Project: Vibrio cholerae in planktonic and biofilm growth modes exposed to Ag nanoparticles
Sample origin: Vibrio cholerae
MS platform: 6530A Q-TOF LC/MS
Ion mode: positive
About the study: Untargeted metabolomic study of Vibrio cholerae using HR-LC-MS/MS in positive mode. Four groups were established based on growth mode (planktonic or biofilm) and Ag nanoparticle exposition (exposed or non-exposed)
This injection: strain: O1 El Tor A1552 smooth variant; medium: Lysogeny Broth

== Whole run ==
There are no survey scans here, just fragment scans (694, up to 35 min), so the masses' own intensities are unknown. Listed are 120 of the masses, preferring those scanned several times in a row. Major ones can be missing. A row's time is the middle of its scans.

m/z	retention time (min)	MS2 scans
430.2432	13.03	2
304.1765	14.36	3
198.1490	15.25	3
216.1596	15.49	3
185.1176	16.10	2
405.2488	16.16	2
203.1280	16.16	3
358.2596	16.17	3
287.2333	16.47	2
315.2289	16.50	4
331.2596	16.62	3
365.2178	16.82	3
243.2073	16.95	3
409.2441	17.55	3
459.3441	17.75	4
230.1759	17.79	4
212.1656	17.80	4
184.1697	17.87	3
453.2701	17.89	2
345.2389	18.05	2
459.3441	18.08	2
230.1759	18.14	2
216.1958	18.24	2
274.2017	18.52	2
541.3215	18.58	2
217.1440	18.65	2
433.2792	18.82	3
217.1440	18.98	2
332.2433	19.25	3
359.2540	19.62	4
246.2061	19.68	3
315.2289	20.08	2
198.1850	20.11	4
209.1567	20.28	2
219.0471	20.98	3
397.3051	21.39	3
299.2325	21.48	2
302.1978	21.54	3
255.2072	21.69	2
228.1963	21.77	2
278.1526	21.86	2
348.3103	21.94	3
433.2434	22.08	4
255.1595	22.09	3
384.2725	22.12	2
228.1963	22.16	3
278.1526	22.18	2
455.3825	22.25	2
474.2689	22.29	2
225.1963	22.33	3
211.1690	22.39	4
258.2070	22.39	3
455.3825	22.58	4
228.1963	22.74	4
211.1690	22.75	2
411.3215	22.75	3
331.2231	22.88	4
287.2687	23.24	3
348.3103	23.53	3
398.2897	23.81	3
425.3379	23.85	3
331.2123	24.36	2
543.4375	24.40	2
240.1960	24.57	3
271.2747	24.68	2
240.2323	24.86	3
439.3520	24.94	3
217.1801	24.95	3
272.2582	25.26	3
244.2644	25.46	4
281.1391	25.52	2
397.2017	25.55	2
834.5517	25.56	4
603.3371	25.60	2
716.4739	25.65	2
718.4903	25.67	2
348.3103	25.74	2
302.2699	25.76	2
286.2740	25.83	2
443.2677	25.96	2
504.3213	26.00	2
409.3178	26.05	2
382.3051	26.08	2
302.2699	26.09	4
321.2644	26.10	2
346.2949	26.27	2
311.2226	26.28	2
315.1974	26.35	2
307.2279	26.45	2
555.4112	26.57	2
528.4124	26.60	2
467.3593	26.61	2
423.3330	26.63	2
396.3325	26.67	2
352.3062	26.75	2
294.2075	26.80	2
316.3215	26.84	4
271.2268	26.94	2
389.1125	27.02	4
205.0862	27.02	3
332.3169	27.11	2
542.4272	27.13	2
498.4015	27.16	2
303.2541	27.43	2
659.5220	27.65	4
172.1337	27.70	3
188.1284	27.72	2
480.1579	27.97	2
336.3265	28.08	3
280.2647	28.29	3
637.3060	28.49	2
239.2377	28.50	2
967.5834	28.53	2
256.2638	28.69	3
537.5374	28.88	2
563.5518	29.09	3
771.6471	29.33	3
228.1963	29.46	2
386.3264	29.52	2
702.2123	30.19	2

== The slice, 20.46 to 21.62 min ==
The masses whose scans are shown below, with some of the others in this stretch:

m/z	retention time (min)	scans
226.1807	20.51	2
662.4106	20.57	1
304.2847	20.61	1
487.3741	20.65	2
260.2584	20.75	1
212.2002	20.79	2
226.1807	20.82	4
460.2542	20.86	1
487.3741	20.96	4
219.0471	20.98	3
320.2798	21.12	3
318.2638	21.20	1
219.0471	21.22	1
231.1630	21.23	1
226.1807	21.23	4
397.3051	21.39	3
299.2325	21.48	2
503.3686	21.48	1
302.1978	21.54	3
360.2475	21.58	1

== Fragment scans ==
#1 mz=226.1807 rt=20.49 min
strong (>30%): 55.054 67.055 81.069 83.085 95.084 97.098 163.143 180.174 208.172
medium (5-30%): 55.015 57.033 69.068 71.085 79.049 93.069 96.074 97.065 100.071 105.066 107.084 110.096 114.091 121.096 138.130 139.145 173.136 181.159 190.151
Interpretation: The ion is C13H24NO2+.
Annotated peaks:
m/z 55.054 C4H7+ (C9H17NO2 lost)
m/z 57.033 C3H5O+ (C10H19NO lost)
m/z 67.055 C5H7+ (C8H17NO2 lost)
m/z 69.068 C5H9+ (C8H15NO2 lost)
m/z 71.085 C5H11+ (C8H13NO2 lost)
m/z 81.069 C6H9+ (C7H15NO2 lost)
m/z 83.085 C6H11+ (C7H13NO2 lost)
m/z 93.069 C7H9+ (C6H15NO2 lost)
m/z 95.084 C7H11+ (C6H13NO2 lost)
m/z 97.065 C6H9O+ (C7H15NO lost)
m/z 107.084 C8H11+ (C5H13NO2 lost)
m/z 110.096 C7H12N+ (C6H12O2 lost)
m/z 114.091 C6H12NO+ (C7H12O lost)
m/z 180.174 C12H22N+ (CH2O2 lost)
m/z 181.159 C12H21O+ (CH3NO lost)

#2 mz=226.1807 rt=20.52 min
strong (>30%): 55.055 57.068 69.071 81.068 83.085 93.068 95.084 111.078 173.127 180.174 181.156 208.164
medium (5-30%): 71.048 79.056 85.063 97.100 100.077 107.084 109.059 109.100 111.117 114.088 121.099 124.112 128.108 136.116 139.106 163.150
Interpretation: The ion is C13H24NO2+.
Annotated peaks:
m/z 55.055 C4H7+ (C9H17NO2 lost)
m/z 57.068 C4H9+ (C9H15NO2 lost)
m/z 69.071 C5H9+ (C8H15NO2 lost)
m/z 71.048 C4H7O+ (C9H17NO lost)
m/z 81.068 C6H9+ (C7H15NO2 lost)
m/z 83.085 C6H11+ (C7H13NO2 lost)
m/z 95.084 C7H11+ (C6H13NO2 lost)
m/z 97.100 C7H13+ (C6H11NO2 lost)
m/z 107.084 C8H11+ (C5H13NO2 lost)
m/z 109.100 C8H13+ (C5H11NO2 lost)
m/z 111.078 C7H11O+ (C6H13NO lost)
m/z 111.117 C8H15+ (C5H9NO2 lost)
m/z 121.099 C9H13+ (C4H11NO2 lost)
m/z 124.112 C8H14N+ (C5H10O2 lost)
m/z 128.108 C7H14NO+ (C6H10O lost)
m/z 180.174 C12H22N+ (CH2O2 lost)

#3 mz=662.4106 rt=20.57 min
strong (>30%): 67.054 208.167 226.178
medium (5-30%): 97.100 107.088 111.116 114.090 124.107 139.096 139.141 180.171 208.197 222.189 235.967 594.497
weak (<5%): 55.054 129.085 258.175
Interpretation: By mass alone: 111.116 C8H15+, 97.100 C7H13+.

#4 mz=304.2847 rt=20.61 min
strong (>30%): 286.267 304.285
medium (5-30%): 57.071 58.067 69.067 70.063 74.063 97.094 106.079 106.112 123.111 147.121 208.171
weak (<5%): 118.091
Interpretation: The ion is C17H38NO3+. A better scan would help confirm this. Some main peaks are unassigned, so the spectrum may be mixed.

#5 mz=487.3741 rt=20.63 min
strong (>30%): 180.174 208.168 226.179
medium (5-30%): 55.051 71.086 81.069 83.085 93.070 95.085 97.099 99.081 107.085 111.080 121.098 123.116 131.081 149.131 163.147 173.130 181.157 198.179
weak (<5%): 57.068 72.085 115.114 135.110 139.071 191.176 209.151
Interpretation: Ion formula probably C26H51N2O6+.
Annotated peaks:
m/z 71.086 C5H11+
m/z 81.069 C6H9+
m/z 83.085 C6H11+
m/z 93.070 C7H9+
m/z 95.085 C7H11+
m/z 97.099 C7H13+
m/z 99.081 C6H11O+
m/z 107.085 C8H11+
m/z 111.080 C7H11O+
m/z 121.098 C4H13N2O2+
m/z 123.116 C9H15+
m/z 131.081 C5H11N2O2+
m/z 139.071 C3H11N2O4+
m/z 149.131 C11H17+
m/z 163.147 C12H19+
m/z 173.130 C13H17+
m/z 180.174 C12H22N+
m/z 181.157 C12H21O+
m/z 191.176 C9H23N2O2+
m/z 208.168 C13H22NO+
m/z 209.151 C13H21O2+
m/z 226.179 C13H24NO2+

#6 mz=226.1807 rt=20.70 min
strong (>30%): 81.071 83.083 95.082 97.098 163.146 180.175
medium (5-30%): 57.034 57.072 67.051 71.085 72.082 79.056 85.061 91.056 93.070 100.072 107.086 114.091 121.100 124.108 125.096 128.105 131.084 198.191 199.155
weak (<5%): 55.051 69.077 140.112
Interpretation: The ion is C13H24NO2+.
Annotated peaks:
m/z 57.034 C3H5O+ (C10H19NO lost)
m/z 71.085 C5H11+ (C8H13NO2 lost)
m/z 72.082 C4H10N+ (C9H14O2 lost)
m/z 81.071 C6H9+ (C7H15NO2 lost)
m/z 93.070 C7H9+ (C6H15NO2 lost)
m/z 107.086 C8H11+ (C5H13NO2 lost)
m/z 114.091 C6H12NO+ (C7H12O lost)
m/z 121.100 C9H13+ (C4H11NO2 lost)
m/z 125.096 C8H13O+ (C5H11NO lost)
m/z 131.084 C10H11+
m/z 163.146 C12H19+ (CH5NO2 lost)
m/z 180.175 C12H22N+ (CH2O2 lost)

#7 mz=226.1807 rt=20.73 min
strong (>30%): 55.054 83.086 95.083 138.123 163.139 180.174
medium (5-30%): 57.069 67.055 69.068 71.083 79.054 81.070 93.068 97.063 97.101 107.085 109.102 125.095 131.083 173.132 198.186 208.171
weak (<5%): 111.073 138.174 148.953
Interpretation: The ion is C13H24NO2+.
Annotated peaks:
m/z 55.054 C4H7+ (C9H17NO2 lost)
m/z 57.069 C4H9+ (C9H15NO2 lost)
m/z 67.055 C5H7+ (C8H17NO2 lost)
m/z 79.054 C6H7+ (C7H17NO2 lost)
m/z 81.070 C6H9+ (C7H15NO2 lost)
m/z 83.086 C6H11+ (C7H13NO2 lost)
m/z 93.068 C7H9+ (C6H15NO2 lost)
m/z 97.063 C6H9O+ (C7H15NO lost)
m/z 97.101 C7H13+ (C6H11NO2 lost)
m/z 107.085 C8H11+ (C5H13NO2 lost)
m/z 109.102 C8H13+ (C5H11NO2 lost)
m/z 125.095 C8H13O+ (C5H11NO lost)
m/z 173.132 C13H17+ (2 H2O + NH3 lost)
m/z 180.174 C12H22N+ (CH2O2 lost)
m/z 198.186 C12H24NO+ (CO lost)

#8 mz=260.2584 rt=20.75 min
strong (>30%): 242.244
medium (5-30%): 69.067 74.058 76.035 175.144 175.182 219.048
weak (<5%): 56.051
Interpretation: Losses from the precursor: H2O to 242.244. Candidate ion formulas, none certain: C15H34NO2+ 0.71. If right, neutral C15H33NO2, [M+H]+. Under C15H34NO2+: fragment formulas: 242.244 C15H32NO+, 56.051 C3H6N+.

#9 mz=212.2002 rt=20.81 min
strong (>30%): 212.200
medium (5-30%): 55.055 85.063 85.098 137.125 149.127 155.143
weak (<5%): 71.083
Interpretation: Ion formula probably C13H26NO+. A better scan would help confirm this.
Annotated peaks:
m/z 55.055 C4H7+ (C9H19NO lost)
m/z 85.063 C5H9O+ (C8H17N lost)
m/z 155.143 C10H19O+ (C3H7N lost)
m/z 212.200 precursor

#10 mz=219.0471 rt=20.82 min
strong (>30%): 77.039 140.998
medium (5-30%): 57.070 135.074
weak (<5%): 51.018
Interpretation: The ion is C12H11O2S+. A better scan would help confirm this.

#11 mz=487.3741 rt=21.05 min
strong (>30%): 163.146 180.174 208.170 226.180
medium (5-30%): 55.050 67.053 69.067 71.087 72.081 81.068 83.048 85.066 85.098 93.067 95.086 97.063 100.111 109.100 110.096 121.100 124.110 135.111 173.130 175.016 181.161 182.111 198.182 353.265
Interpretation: Ion formula probably C26H51N2O6+.
Annotated peaks:
m/z 67.053 C5H7+
m/z 72.081 C4H10N+
m/z 81.068 C6H9+
m/z 83.048 C5H7O+
m/z 85.066 C5H9O+
m/z 95.086 C7H11+
m/z 97.063 C6H9O+
m/z 100.111 C6H14N+
m/z 109.100 C8H13+
m/z 110.096 C7H12N+
m/z 121.100 C9H13+
m/z 124.110 C8H14N+
m/z 135.111 C5H15N2O2+
m/z 163.146 C12H19+
m/z 180.174 C12H22N+
m/z 198.182 C12H24NO+
m/z 208.170 C13H22NO+
m/z 226.180 C13H24NO2+

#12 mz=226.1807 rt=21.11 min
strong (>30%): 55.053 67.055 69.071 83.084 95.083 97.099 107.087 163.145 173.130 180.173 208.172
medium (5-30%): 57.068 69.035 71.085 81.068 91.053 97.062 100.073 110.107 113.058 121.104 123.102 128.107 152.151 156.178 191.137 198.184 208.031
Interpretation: The ion is C13H24NO2+. A better scan would help confirm this.
Annotated peaks:
m/z 55.053 C4H7+ (C9H17NO2 lost)
m/z 57.068 C4H9+ (C9H15NO2 lost)
m/z 67.055 C5H7+ (C8H17NO2 lost)
m/z 69.071 C5H9+ (C8H15NO2 lost)
m/z 71.085 C5H11+ (C8H13NO2 lost)
m/z 81.068 C6H9+ (C7H15NO2 lost)
m/z 83.084 C6H11+ (C7H13NO2 lost)
m/z 91.053 C7H7+
m/z 113.058 C6H9O2+ (C7H15N lost)
m/z 128.107 C7H14NO+ (C6H10O lost)
m/z 173.130 C13H17+ (2 H2O + NH3 lost)
m/z 180.173 C12H22N+ (CH2O2 lost)
m/z 198.184 C12H24NO+ (CO lost)
Ranked candidates:
13-amino-13-oxotridecanoic acid, NC(=O)CCCCCCCCCCCC(=O)O as [M+H-H2O]+ (in silico) (0.08)
azacyclotetradecane-2,14-dione, O=C1CCCCCCCCCCCC(=O)N1 as [M+H]+ (0.03)
12-(methylamino)-12-oxododecanoic acid, CNC(=O)CCCCCCCCCCC(=O)O as [M+H-H2O]+ (0.03)
other (0.86)

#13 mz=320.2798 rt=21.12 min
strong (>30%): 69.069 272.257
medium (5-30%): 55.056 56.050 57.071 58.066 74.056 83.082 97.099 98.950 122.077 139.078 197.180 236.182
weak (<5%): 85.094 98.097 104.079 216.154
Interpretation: The ion is C17H38NO4+. A better scan would help confirm this.
Annotated peaks:
m/z 56.050 C3H6N+
m/z 57.071 C4H9+
m/z 58.066 C3H8N+
m/z 69.069 C5H9+
m/z 272.257 C16H34NO2+ (CH4O2 lost)

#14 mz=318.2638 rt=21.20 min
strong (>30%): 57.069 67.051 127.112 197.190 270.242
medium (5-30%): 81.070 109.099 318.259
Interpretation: By mass alone: 81.070 C6H9+, 57.069 C4H9+.

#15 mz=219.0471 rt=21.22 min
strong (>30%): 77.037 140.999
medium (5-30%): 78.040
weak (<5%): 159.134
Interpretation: Likely Diphenylsulfone, O=S(=O)(c1ccccc1)c1ccccc1 (C12H10O2S, [M+H]+).
Annotated peaks:
m/z 77.037 C6H5+ phenyl
m/z 140.999 C6H5O2S+ (*S(=O)(=O)c1ccccc1)
Ranked candidates for C12H10O2S [M+H]+:
Diphenylsulfone, O=S(=O)(c1ccccc1)c1ccccc1 (0.83)
O=S(=O)(C=C1C=CC=C1)C=C1C=CC=C1 (0.04)
other (0.13)

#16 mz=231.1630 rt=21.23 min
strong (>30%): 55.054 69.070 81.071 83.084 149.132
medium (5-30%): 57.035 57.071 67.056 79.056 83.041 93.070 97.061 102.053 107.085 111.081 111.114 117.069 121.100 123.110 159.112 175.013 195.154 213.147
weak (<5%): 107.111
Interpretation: By mass alone: 81.071 C6H9+, 69.070 C5H9+, 57.071 C4H9+, 55.054 C4H7+.

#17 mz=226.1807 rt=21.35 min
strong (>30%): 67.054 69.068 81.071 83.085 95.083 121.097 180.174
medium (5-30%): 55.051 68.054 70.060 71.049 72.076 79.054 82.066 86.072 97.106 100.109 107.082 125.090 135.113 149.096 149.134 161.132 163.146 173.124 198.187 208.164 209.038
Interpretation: The ion is C13H24NO2+.
Annotated peaks:
m/z 67.054 C5H7+ (C8H17NO2 lost)
m/z 69.068 C5H9+ (C8H15NO2 lost)
m/z 71.049 C4H7O+ (C9H17NO lost)
m/z 79.054 C6H7+ (C7H17NO2 lost)
m/z 81.071 C6H9+ (C7H15NO2 lost)
m/z 82.066 C5H8N+ (C8H16O2 lost)
m/z 83.085 C6H11+ (C7H13NO2 lost)
m/z 149.096 C10H13O+
m/z 161.132 C12H17+
m/z 163.146 C12H19+ (CH5NO2 lost)
m/z 180.174 C12H22N+ (CH2O2 lost)

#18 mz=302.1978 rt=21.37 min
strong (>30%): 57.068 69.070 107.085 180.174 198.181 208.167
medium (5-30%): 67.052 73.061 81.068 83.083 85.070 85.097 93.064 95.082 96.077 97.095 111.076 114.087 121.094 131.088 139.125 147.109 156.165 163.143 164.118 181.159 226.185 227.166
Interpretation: The ion is C15H28NO5+.
Annotated peaks:
m/z 57.068 C4H9+
m/z 69.070 C5H9+
m/z 81.068 C6H9+
m/z 107.085 C8H11+ (C7H17NO5 lost)
m/z 180.174 C12H22N+ (C3H6O5 lost)
m/z 181.159 C12H21O+ (C3H7NO4 lost)
m/z 208.167 C13H22NO+ (C2H6O4 lost)

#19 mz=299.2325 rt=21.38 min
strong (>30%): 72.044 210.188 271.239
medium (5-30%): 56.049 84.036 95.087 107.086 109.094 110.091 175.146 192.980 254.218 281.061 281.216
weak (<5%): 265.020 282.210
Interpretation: By mass alone: 107.086 C8H11+, 72.044 C3H6NO+, 56.049 C3H6N+.

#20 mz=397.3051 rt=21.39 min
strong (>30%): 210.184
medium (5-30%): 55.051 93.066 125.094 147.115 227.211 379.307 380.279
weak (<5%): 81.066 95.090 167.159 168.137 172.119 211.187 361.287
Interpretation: The ion is C22H41N2O4+. A better scan would help confirm this.
Annotated peaks:
m/z 93.066 C2H9N2O2+
m/z 125.094 C8H13O+
m/z 147.115 C11H15+
m/z 168.137 C10H18NO+
m/z 210.184 C13H24NO+ (C9H17NO3 lost)
m/z 227.211 C13H27N2O+ (C9H14O3 lost)
m/z 380.279 C22H38NO4+ (NH3 lost)
Ranked candidates for C22H40N2O4 [M+H]+:
2-[[(Z)-13-(heptanoylamino)tridec-8-enoyl]amino]acetic acid, CCCCCCC(=O)NCCCCC=CCCCCCCC(=O)NCC(=O)O (0.11)
other (0.89)

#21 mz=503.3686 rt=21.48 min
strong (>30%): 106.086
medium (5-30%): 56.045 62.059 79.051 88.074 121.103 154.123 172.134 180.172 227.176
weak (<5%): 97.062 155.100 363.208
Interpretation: By mass alone: 154.123 C9H16NO+, 106.086 C4H12NO2+, 88.074 C4H10NO+, 62.059 C2H8NO+.

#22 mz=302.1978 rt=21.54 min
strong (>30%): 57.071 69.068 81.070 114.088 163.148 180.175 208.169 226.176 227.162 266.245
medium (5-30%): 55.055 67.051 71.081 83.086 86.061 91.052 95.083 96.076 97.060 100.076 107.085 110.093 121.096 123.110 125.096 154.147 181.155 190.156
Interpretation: The ion is C15H28NO5+.

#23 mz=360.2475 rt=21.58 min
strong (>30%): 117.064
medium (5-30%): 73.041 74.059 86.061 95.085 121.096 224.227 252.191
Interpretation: By mass alone: 95.085 C7H11+, 86.061 C4H8NO+, 74.059 C3H8NO+.

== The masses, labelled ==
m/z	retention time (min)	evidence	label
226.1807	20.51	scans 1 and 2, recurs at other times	C13H24NO2+ (perhaps background, or a peak's tail)
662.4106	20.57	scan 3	unknown
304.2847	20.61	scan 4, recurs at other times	probably C17H38NO3+ (the spectrum may be mixed) (perhaps background, or a peak's tail)
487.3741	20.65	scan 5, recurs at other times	tentatively C26H51N2O6+ (perhaps background, or a peak's tail)
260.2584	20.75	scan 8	unknown
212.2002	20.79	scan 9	tentatively C13H26NO+
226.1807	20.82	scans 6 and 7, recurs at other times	C13H24NO2+ (perhaps background, or a peak's tail)
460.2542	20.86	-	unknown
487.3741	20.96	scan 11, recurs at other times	tentatively C26H51N2O6+ (perhaps background, or a peak's tail)
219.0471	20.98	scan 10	probably C12H11O2S+
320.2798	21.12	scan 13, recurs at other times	probably C17H38NO4+ (perhaps background, or a peak's tail)
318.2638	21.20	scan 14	unknown
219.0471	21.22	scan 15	likely Diphenylsulfone, C12H10O2S [M+H]+, usually a lab contaminant
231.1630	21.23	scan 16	unknown
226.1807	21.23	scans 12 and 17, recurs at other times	probably C13H24NO2+ (perhaps background, or a peak's tail)
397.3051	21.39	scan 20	probably C22H41N2O4+
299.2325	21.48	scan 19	unknown
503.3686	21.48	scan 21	unknown
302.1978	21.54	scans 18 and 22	C15H28NO5+
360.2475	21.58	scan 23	unknown